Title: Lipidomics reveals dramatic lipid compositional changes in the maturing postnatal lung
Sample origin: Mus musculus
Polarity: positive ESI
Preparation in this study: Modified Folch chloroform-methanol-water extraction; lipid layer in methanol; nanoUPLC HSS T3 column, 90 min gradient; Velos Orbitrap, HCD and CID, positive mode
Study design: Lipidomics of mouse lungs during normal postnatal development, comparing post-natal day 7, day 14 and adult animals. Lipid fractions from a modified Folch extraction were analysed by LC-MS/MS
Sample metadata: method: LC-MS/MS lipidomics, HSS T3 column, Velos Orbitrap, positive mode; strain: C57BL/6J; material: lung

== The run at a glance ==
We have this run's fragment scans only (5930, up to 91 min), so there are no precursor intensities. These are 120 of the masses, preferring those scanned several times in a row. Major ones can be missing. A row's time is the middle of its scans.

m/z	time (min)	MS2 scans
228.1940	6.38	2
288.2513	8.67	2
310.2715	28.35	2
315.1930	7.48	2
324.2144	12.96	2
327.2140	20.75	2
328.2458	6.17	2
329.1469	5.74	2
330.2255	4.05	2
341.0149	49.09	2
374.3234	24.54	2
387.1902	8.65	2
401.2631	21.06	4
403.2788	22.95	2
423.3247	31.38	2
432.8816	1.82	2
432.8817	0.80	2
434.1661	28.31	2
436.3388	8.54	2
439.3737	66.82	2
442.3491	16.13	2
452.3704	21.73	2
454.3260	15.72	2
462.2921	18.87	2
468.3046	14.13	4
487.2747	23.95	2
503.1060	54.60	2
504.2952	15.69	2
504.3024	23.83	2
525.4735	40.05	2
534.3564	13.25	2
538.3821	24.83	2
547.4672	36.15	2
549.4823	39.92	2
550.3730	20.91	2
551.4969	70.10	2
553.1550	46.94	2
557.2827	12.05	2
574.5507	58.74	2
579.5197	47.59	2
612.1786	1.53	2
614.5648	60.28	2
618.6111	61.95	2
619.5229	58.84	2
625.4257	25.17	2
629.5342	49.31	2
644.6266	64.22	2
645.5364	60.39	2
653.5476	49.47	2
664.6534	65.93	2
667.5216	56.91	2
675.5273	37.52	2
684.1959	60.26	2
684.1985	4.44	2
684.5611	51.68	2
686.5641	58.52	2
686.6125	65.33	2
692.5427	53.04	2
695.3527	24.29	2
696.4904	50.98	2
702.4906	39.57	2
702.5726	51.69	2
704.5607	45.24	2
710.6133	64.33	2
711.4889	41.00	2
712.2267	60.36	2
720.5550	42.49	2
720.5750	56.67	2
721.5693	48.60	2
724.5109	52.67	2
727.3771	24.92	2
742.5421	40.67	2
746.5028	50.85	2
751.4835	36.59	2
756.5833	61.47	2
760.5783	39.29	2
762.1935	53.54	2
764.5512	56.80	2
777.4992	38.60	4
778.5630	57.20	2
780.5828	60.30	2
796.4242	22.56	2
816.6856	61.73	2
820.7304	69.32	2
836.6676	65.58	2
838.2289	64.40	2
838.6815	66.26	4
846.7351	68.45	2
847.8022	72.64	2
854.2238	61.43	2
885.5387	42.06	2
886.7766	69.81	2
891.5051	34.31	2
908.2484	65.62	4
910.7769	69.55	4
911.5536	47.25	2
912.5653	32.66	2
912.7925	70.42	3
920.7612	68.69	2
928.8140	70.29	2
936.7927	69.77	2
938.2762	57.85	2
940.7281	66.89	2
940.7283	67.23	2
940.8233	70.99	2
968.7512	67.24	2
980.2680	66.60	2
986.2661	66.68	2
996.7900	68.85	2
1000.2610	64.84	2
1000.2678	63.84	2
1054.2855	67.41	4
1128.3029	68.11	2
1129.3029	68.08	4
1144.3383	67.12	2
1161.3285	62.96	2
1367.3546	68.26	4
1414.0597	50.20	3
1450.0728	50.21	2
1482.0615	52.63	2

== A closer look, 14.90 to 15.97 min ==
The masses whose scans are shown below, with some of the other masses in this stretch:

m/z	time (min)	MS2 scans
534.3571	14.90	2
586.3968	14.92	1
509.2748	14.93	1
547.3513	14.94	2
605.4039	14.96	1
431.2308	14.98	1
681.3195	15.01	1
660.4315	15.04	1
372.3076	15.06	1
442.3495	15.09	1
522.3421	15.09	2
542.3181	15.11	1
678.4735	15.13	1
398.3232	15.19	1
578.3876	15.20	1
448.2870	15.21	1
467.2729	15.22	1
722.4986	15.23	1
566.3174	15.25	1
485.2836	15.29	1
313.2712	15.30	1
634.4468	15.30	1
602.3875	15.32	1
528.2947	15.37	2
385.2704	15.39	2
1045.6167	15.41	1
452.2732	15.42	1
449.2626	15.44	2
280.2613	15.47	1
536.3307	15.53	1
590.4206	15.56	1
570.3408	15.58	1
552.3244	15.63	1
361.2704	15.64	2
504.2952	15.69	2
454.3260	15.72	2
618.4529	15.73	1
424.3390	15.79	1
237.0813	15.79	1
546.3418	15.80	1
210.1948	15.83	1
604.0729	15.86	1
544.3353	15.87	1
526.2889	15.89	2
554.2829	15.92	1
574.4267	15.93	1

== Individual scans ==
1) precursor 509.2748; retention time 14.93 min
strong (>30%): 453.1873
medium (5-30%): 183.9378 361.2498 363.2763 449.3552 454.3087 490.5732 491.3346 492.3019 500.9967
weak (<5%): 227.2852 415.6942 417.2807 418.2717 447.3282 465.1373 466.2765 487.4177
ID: Best ion formula, uncertain: C29H43NaO4P+. This ion alone may not settle the call.

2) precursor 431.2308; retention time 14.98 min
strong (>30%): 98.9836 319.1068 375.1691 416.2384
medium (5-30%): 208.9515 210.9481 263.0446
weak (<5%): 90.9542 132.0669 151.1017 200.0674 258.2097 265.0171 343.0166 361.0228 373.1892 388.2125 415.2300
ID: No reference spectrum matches. Tentative formulas, best first: C25H36O4P+ 0.39. Precursor loses C4H8 to 375.1691.

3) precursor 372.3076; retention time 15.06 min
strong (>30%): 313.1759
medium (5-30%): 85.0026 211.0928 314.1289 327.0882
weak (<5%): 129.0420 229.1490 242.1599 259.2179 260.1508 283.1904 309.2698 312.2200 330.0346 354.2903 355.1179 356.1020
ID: Best ion formula, uncertain: C21H42NO4+. Some main peaks are unassigned, so the spectrum may be mixed.

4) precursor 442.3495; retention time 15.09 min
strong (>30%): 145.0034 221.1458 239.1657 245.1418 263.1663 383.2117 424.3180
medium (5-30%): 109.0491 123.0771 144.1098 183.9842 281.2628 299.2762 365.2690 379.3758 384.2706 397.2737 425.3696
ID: Best ion formula, uncertain: C25H48NO5+. A better scan would help confirm this.

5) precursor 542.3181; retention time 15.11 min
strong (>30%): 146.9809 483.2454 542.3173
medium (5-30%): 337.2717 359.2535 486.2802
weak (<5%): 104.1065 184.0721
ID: Likely formula C26H50NO7P ([M+Na]+, ion C26H50NNaO7P+). Confidence 0.96. Class: Glycerophospholipids.
Peaks: 542.3173 = precursor; 483.2454 = C23H41NaO7P+; 359.2535 = C21H36NaO3+; 337.2717 = C21H37O3+; 146.9809 = C2H5NaO4P+; 104.1065 = C5H14NO+

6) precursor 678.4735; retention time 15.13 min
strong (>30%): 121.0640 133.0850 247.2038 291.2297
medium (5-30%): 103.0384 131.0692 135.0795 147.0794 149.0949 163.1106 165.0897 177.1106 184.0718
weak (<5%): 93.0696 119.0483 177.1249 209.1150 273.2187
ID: Likely formula C35H64O11 ([M+NH4]+, ion C35H68NO11+). Confidence 0.82.
Peaks: 291.2297 = C19H31O2+; 273.2187 = C19H29O+; 247.2038 = C17H27O+; 209.1150 = C12H17O3+; 177.1106 = C8H17O4+; 165.0897 = C10H13O2+; 163.1106 = C11H15O+; 149.0949 = C10H13O+; 147.0794 = C10H11O+; 135.0795 = C9H11O+; 133.0850 = C6H13O3+; 131.0692 = C6H11O3+; 121.0640 = C8H9O+; 103.0384 = C4H7O3+; 93.0696 = C7H9+
Chance of each structure for C35H64O11 [M+NH4]+: CCCCCCCCCc1ccc(OCCOCCOCCOCCOCCOCCOCCOCCOCCOCCO)cc1: 0.44; something else: 0.56

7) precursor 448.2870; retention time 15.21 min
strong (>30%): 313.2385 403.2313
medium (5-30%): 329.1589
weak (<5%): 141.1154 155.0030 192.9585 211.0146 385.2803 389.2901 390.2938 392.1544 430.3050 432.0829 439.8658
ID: Best ion formula, uncertain: C22H42NO8+. A better scan would help confirm this. Confidence 0.77.
Peaks: 403.2313 = C20H35O8+; 313.2385 = C21H31NO+•

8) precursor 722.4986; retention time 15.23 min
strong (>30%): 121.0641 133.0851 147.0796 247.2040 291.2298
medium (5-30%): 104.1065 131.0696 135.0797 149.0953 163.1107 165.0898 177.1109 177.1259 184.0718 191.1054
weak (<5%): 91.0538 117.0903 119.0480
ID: [M+NH4]+ of C37H68O12; a weak lead is CCCCCCCCCc1ccc(OCCOCCOCCOCCOCCOCCOCCOCCOCCOCCOCCO)cc1 or something close to it. Confidence 0.52. Class: Phenol ethers.
Peaks: 291.2298 = C19H31O2+; 247.2040 = C17H27O+; 191.1054 = C12H15O2+; 177.1259 = C12H17O+; 177.1109 = C8H17O4+; 165.0898 = C10H13O2+; 163.1107 = C11H15O+; 149.0953 = C10H13O+; 147.0796 = C10H11O+; 135.0797 = C9H11O+; 133.0851 = C6H13O3+; 131.0696 = C6H11O3+; 121.0641 = C8H9O+; 117.0903 = C6H13O2+; 91.0538 = C7H7+
Chance of each structure for C37H68O12 [M+NH4]+: CCCCCCCCCc1ccc(OCCOCCOCCOCCOCCOCCOCCOCCOCCOCCOCCO)cc1: 0.39; CCCCCCC(C)(C)c1ccc(OCCOCCOCCOCCOCCOCCOCCOCCOCCOCCOCCO)cc1: 0.05; CCC(C)CCC(CC)c1ccc(OCCOCCOCCOCCOCCOCCOCCOCCOCCOCCOCCO)cc1: 0.05; CCCCCC(C)(CC)c1ccc(OCCOCCOCCOCCOCCOCCOCCOCCOCCOCCOCCO)cc1: 0.04; something else: 0.47

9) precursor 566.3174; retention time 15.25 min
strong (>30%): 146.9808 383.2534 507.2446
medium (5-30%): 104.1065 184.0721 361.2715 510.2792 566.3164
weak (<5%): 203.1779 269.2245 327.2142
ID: Likely formula C28H50NO7P ([M+Na]+, ion C28H50NNaO7P+). Confidence 0.92. Class: Glycerophospholipids.
Peaks: 566.3164 = precursor; 507.2446 = C25H41NaO7P+; 361.2715 = C23H37O3+; 146.9808 = C2H5NaO4P+; 104.1065 = C5H14NO+

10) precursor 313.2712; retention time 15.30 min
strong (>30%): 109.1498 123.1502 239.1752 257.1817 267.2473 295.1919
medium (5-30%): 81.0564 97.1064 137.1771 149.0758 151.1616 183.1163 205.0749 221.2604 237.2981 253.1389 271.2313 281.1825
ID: The ion is C19H37O3+. A better scan would help confirm this. Some main peaks are unassigned, so the spectrum may be mixed.

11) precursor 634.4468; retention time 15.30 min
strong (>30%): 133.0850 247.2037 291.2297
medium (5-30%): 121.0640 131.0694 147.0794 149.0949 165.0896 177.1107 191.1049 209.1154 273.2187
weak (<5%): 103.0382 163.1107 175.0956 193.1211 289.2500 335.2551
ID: Tentatively Nonoxynol-9, CCCCCCCCCc1ccc(OCCOCCOCCOCCOCCOCCOCCOCCOCCO)cc1 (C33H60O10, [M+NH4]+). Confidence 0.52. Class: Phenol ethers.
Peaks: 335.2551 = C21H35O3+; 291.2297 = C19H31O2+; 273.2187 = C19H29O+; 247.2037 = C17H27O+; 209.1154 = C12H17O3+; 193.1211 = C12H17O2+; 191.1049 = C12H15O2+; 177.1107 = C8H17O4+; 165.0896 = C10H13O2+; 149.0949 = C10H13O+; 147.0794 = C10H11O+; 133.0850 = C6H13O3+; 131.0694 = C6H11O3+; 121.0640 = C8H9O+
Chance of each structure for C33H60O10 [M+NH4]+: Nonoxynol-9, CCCCCCCCCc1ccc(OCCOCCOCCOCCOCCOCCOCCOCCOCCO)cc1: 0.52; CCC(C)CCC(CC)c1ccc(OCCOCCOCCOCCOCCOCCOCCOCCOCCO)cc1: 0.07; CCC(C)CC(C)(CC)c1ccc(OCCOCCOCCOCCOCCOCCOCCOCCOCCO)cc1: 0.06; CCCCCCC(C)(C)c1ccc(OCCOCCOCCOCCOCCOCCOCCOCCOCCO)cc1: 0.05; something else: 0.30

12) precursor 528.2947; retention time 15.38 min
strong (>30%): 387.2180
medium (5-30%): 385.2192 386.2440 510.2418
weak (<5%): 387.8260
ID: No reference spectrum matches. Tentative formulas, best first: C27H46NO7S+ 0.50. Top candidate: [M+H]+ of C27H45NO7S. Assuming C27H46NO7S+: assigned ions: 387.2180 C20H35O5S+, 385.2192 C20H33O7+.

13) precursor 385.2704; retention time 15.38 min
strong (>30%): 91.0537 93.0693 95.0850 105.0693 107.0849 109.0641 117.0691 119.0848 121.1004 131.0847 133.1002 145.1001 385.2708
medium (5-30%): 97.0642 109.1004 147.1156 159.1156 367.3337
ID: The ion is C25H37O3+. Confidence 1.00.
Peaks: 385.2708 = precursor; 159.1156 = C12H15+; 147.1156 = C11H15+; 145.1001 = C11H13+; 133.1002 = C10H13+; 131.0847 = C10H11+; 121.1004 = C9H13+; 119.0848 = C9H11+; 117.0691 = C9H9+; 109.1004 = C8H13+; 109.0641 = C7H9O+; 107.0849 = C8H11+; 105.0693 = C8H9+; 97.0642 = C6H9O+; 95.0850 = C7H11+; 93.0693 = C7H9+; 91.0537 = C7H7+

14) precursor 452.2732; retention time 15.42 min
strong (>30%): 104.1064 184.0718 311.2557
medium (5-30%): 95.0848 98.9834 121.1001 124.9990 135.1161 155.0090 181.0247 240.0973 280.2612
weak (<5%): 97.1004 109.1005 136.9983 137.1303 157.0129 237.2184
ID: The ion is C21H43NO7P+. Confidence 1.00. Class: Glycerophospholipids.
Peaks: 311.2557 = C19H35O3+; 280.2612 = C18H34NO+; 240.0973 = C8H19NO5P+; 184.0718 = C5H15NO4P+; 181.0247 = C5H10O5P+; 155.0090 = C3H8O5P+; 136.9983 = C3H6O4P+; 135.1161 = C10H15+; 124.9990 = C2H6O4P+; 121.1001 = C9H13+; 104.1064 = C5H14NO+; 98.9834 = H4O4P+; 97.1004 = C7H13+; 95.0848 = C7H11+

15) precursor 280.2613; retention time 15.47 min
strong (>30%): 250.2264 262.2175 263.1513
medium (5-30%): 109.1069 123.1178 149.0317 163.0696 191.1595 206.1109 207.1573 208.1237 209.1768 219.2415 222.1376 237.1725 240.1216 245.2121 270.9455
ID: Best ion formula, uncertain: C18H34NO+. Some main peaks are unassigned, so the spectrum may be mixed.

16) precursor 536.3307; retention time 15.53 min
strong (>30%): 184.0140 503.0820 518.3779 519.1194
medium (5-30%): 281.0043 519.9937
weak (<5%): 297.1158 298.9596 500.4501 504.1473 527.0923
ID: The ion is C26H51NO8P+. A better scan would help confirm this. Some main peaks are unassigned, so the spectrum may be mixed.

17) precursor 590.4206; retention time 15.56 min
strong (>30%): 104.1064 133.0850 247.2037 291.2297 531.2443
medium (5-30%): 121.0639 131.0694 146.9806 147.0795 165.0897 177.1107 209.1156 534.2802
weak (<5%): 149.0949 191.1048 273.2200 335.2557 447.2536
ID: The ion is C31H60NO9+. Confidence 0.98. Class: Phenol ethers.
Peaks: 291.2297 = C19H31O2+; 273.2200 = C19H29O+; 247.2037 = C17H27O+; 209.1156 = C12H17O3+; 191.1048 = C12H15O2+; 165.0897 = C10H13O2+; 149.0949 = C10H13O+; 147.0795 = C10H11O+; 131.0694 = C6H11O3+; 121.0639 = C8H9O+

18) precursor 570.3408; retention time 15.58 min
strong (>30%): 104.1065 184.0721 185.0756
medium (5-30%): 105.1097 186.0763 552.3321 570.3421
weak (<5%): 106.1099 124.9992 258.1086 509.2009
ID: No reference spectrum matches. No formula scored well. Precursor loses H2O to 552.3321. Fragments with one fitting formula: 104.1065 C5H14NO+. Commonly read as 104.1065 (choline), though other structures fit.

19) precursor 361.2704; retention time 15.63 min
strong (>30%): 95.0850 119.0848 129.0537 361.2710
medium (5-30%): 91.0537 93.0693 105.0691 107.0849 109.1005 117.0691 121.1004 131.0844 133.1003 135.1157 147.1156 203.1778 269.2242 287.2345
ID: The ion is C23H37O3+. Confidence 1.00.
Peaks: 361.2710 = precursor; 287.2345 = C20H31O+; 269.2242 = C20H29+; 203.1778 = C15H23+; 147.1156 = C11H15+; 135.1157 = C10H15+; 133.1003 = C10H13+; 131.0844 = C10H11+; 129.0537 = C6H9O3+; 121.1004 = C9H13+; 119.0848 = C9H11+; 117.0691 = C9H9+; 109.1005 = C8H13+; 107.0849 = C8H11+; 105.0691 = C8H9+; 95.0850 = C7H11+; 93.0693 = C7H9+; 91.0537 = C7H7+

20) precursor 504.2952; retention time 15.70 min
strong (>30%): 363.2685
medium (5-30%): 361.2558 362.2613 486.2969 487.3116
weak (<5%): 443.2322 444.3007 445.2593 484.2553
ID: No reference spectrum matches. Tentative formulas, best first: C25H46NO7S+ 0.16.

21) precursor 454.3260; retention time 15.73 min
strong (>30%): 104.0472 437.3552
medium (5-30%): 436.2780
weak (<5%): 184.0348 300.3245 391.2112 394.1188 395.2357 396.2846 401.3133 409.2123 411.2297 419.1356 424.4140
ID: The ion is C22H49NO6P+. A better scan would help confirm this.

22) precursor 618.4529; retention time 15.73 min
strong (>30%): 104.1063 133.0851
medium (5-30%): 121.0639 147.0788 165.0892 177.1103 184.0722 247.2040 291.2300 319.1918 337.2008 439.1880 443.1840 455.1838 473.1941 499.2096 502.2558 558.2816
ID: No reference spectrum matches. Tentative formulas, best first: C33H64NO9+ 0.46. Fragments with one fitting formula: 133.0851 C6H13O3+, 121.0639 C8H9O+, 104.1063 C5H14NO+. Commonly read as 133.0851 (polyethylene glycol unit), 104.1063 (choline), though other structures fit.

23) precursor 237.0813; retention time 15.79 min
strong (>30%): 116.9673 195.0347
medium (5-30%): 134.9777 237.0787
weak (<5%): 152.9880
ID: Likely inorganic or metal-containing ion. Confidence 0.93.

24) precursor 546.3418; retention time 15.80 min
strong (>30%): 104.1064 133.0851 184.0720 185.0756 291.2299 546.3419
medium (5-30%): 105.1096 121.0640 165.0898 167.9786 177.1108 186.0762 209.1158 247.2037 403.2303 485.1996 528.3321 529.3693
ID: Tentatively the lipid LPC 20:4 (C28H50NO7P, [M+H]+). What was isolated is the M+2 isotope of that ion. Confidence 0.52.

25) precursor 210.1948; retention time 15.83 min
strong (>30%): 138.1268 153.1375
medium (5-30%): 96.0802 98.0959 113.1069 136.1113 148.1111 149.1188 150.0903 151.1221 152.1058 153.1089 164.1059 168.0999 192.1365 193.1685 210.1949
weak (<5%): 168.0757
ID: Likely formula C12H23N3 ([M+H]+, ion C12H24N3+). Confidence 0.83.
Peaks: 210.1949 = precursor; 193.1685 = C12H21N2+; 153.1375 = C9H17N2+; 151.1221 = C9H15N2+; 149.1188 = C10H15N+•; 138.1268 = C9H16N+; 136.1113 = C9H14N+; 113.1069 = C6H13N2+; 98.0959 = C6H12N+; 96.0802 = C6H10N+

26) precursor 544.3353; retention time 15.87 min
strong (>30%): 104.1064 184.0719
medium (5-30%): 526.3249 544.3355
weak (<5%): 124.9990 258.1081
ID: [M+H]+ of LPC 20:4, C28H50NO7P (rule-based lipid annotation).
Peaks: 544.3355 = precursor; 526.3249 = C28H49NO6P+; 184.0719 = C5H15NO4P+; 104.1064 = C5H14NO+

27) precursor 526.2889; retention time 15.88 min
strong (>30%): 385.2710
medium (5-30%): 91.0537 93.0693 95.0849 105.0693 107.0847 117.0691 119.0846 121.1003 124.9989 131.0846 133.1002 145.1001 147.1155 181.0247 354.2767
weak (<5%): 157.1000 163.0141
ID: [M+H]+ of LPE 22:6, C27H44NO7P (rule-based lipid annotation).
Peaks: 385.2710 = C25H37O3+; 354.2767 = C24H36NO+; 181.0247 = C5H10O5P+; 163.0141 = C5H8O4P+; 157.1000 = C12H13+; 147.1155 = C11H15+; 145.1001 = C11H13+; 133.1002 = C10H13+; 131.0846 = C10H11+; 121.1003 = C9H13+; 119.0846 = C9H11+; 117.0691 = C9H9+; 107.0847 = C8H11+; 105.0693 = C8H9+; 95.0849 = C7H11+; 93.0693 = C7H9+; 91.0537 = C7H7+

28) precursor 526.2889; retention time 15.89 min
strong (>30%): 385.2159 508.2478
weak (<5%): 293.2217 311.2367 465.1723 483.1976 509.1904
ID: The ion is C27H45NO7P+. A better scan would help confirm this. Some main peaks are unassigned, so the spectrum may be mixed.

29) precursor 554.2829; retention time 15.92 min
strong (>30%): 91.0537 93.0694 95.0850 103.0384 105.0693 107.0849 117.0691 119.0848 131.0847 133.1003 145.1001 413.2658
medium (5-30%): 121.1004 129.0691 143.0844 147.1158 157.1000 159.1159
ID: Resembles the [M+H]+ spectrum of LPE 22:6 (m/z 526.2928); the precursor differs by +CO. So [M+H]+ of C28H44NO8P. Treat the relationship as a lead only.
Peaks: 413.2658 = C26H37O4+; 159.1159 = C12H15+; 157.1000 = C12H13+; 147.1158 = C11H15+; 145.1001 = C11H13+; 143.0844 = C11H11+; 133.1003 = C10H13+; 131.0847 = C10H11+; 129.0691 = C10H9+; 121.1004 = C9H13+; 119.0848 = C9H11+; 117.0691 = C9H9+; 107.0849 = C8H11+; 105.0693 = C8H9+; 95.0850 = C7H11+; 93.0694 = C7H9+; 91.0537 = C7H7+

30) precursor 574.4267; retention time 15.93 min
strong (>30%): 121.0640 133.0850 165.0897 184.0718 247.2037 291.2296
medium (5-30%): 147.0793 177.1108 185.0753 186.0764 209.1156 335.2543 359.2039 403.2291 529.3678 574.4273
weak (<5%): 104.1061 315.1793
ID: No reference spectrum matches. No formula scored well. Fragments with one fitting formula: 133.0850 C6H13O3+, 121.0640 C8H9O+. Commonly read as 133.0850 (polyethylene glycol unit), though other structures fit.

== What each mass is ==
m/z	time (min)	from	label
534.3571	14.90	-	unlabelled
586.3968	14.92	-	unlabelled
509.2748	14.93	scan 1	tentatively C29H43NaO4P+
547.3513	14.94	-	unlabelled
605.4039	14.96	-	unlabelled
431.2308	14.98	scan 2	unlabelled
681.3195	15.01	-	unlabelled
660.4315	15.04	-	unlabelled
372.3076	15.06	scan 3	tentatively C21H42NO4+ (the spectrum may be mixed)
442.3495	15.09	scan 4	tentatively C25H48NO5+
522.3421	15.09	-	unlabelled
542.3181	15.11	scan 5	probably C26H50NO7P [M+Na]+
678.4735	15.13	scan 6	probably C35H64O11 [M+NH4]+
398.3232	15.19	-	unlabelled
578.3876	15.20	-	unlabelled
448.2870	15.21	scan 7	tentatively C22H42NO8+
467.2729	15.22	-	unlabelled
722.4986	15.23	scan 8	tentatively CCCCCCCCCc1ccc(OCCOCCOCCOCCOCCOCCOCCOCCOCCOCCOCCO)cc1 or an isomer, C37H68O12 [M+NH4]+, usually a lab contaminant
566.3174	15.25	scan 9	probably C28H50NO7P [M+Na]+
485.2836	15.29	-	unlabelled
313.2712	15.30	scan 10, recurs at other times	probably C19H37O3+ (the spectrum may be mixed) (perhaps background, or a peak's tail)
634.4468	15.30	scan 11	tentatively Nonoxynol-9, C33H60O10 [M+NH4]+, usually a lab contaminant
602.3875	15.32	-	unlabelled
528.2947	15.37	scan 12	unlabelled
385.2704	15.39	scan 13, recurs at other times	C25H37O3+ (perhaps background, or a peak's tail)
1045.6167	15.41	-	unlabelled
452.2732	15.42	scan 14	C21H43NO7P+
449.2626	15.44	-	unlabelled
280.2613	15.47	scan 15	tentatively C18H34NO+ (the spectrum may be mixed)
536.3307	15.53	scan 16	probably C26H51NO8P+ (the spectrum may be mixed)
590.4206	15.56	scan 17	C31H60NO9+
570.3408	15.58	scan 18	unlabelled
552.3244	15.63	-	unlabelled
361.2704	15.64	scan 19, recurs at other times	C23H37O3+ (perhaps background, or a peak's tail)
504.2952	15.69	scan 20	unlabelled
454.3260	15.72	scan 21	probably C22H49NO6P+
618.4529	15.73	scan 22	unlabelled
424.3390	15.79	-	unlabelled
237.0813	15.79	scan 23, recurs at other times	probably an inorganic or metal-containing ion (perhaps background, or a peak's tail)
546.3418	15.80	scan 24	perhaps an isotope peak of C28H51NO7P+
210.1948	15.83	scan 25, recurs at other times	probably C12H23N3 [M+H]+ (perhaps background, or a peak's tail)
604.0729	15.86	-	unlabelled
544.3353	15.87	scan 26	LPC 20:4, C28H50NO7P [M+H]+
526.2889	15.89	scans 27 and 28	LPE 22:6, C27H44NO7P [M+H]+
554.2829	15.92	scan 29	probably C28H44NO8P [M+H]+
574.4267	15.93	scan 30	unlabelled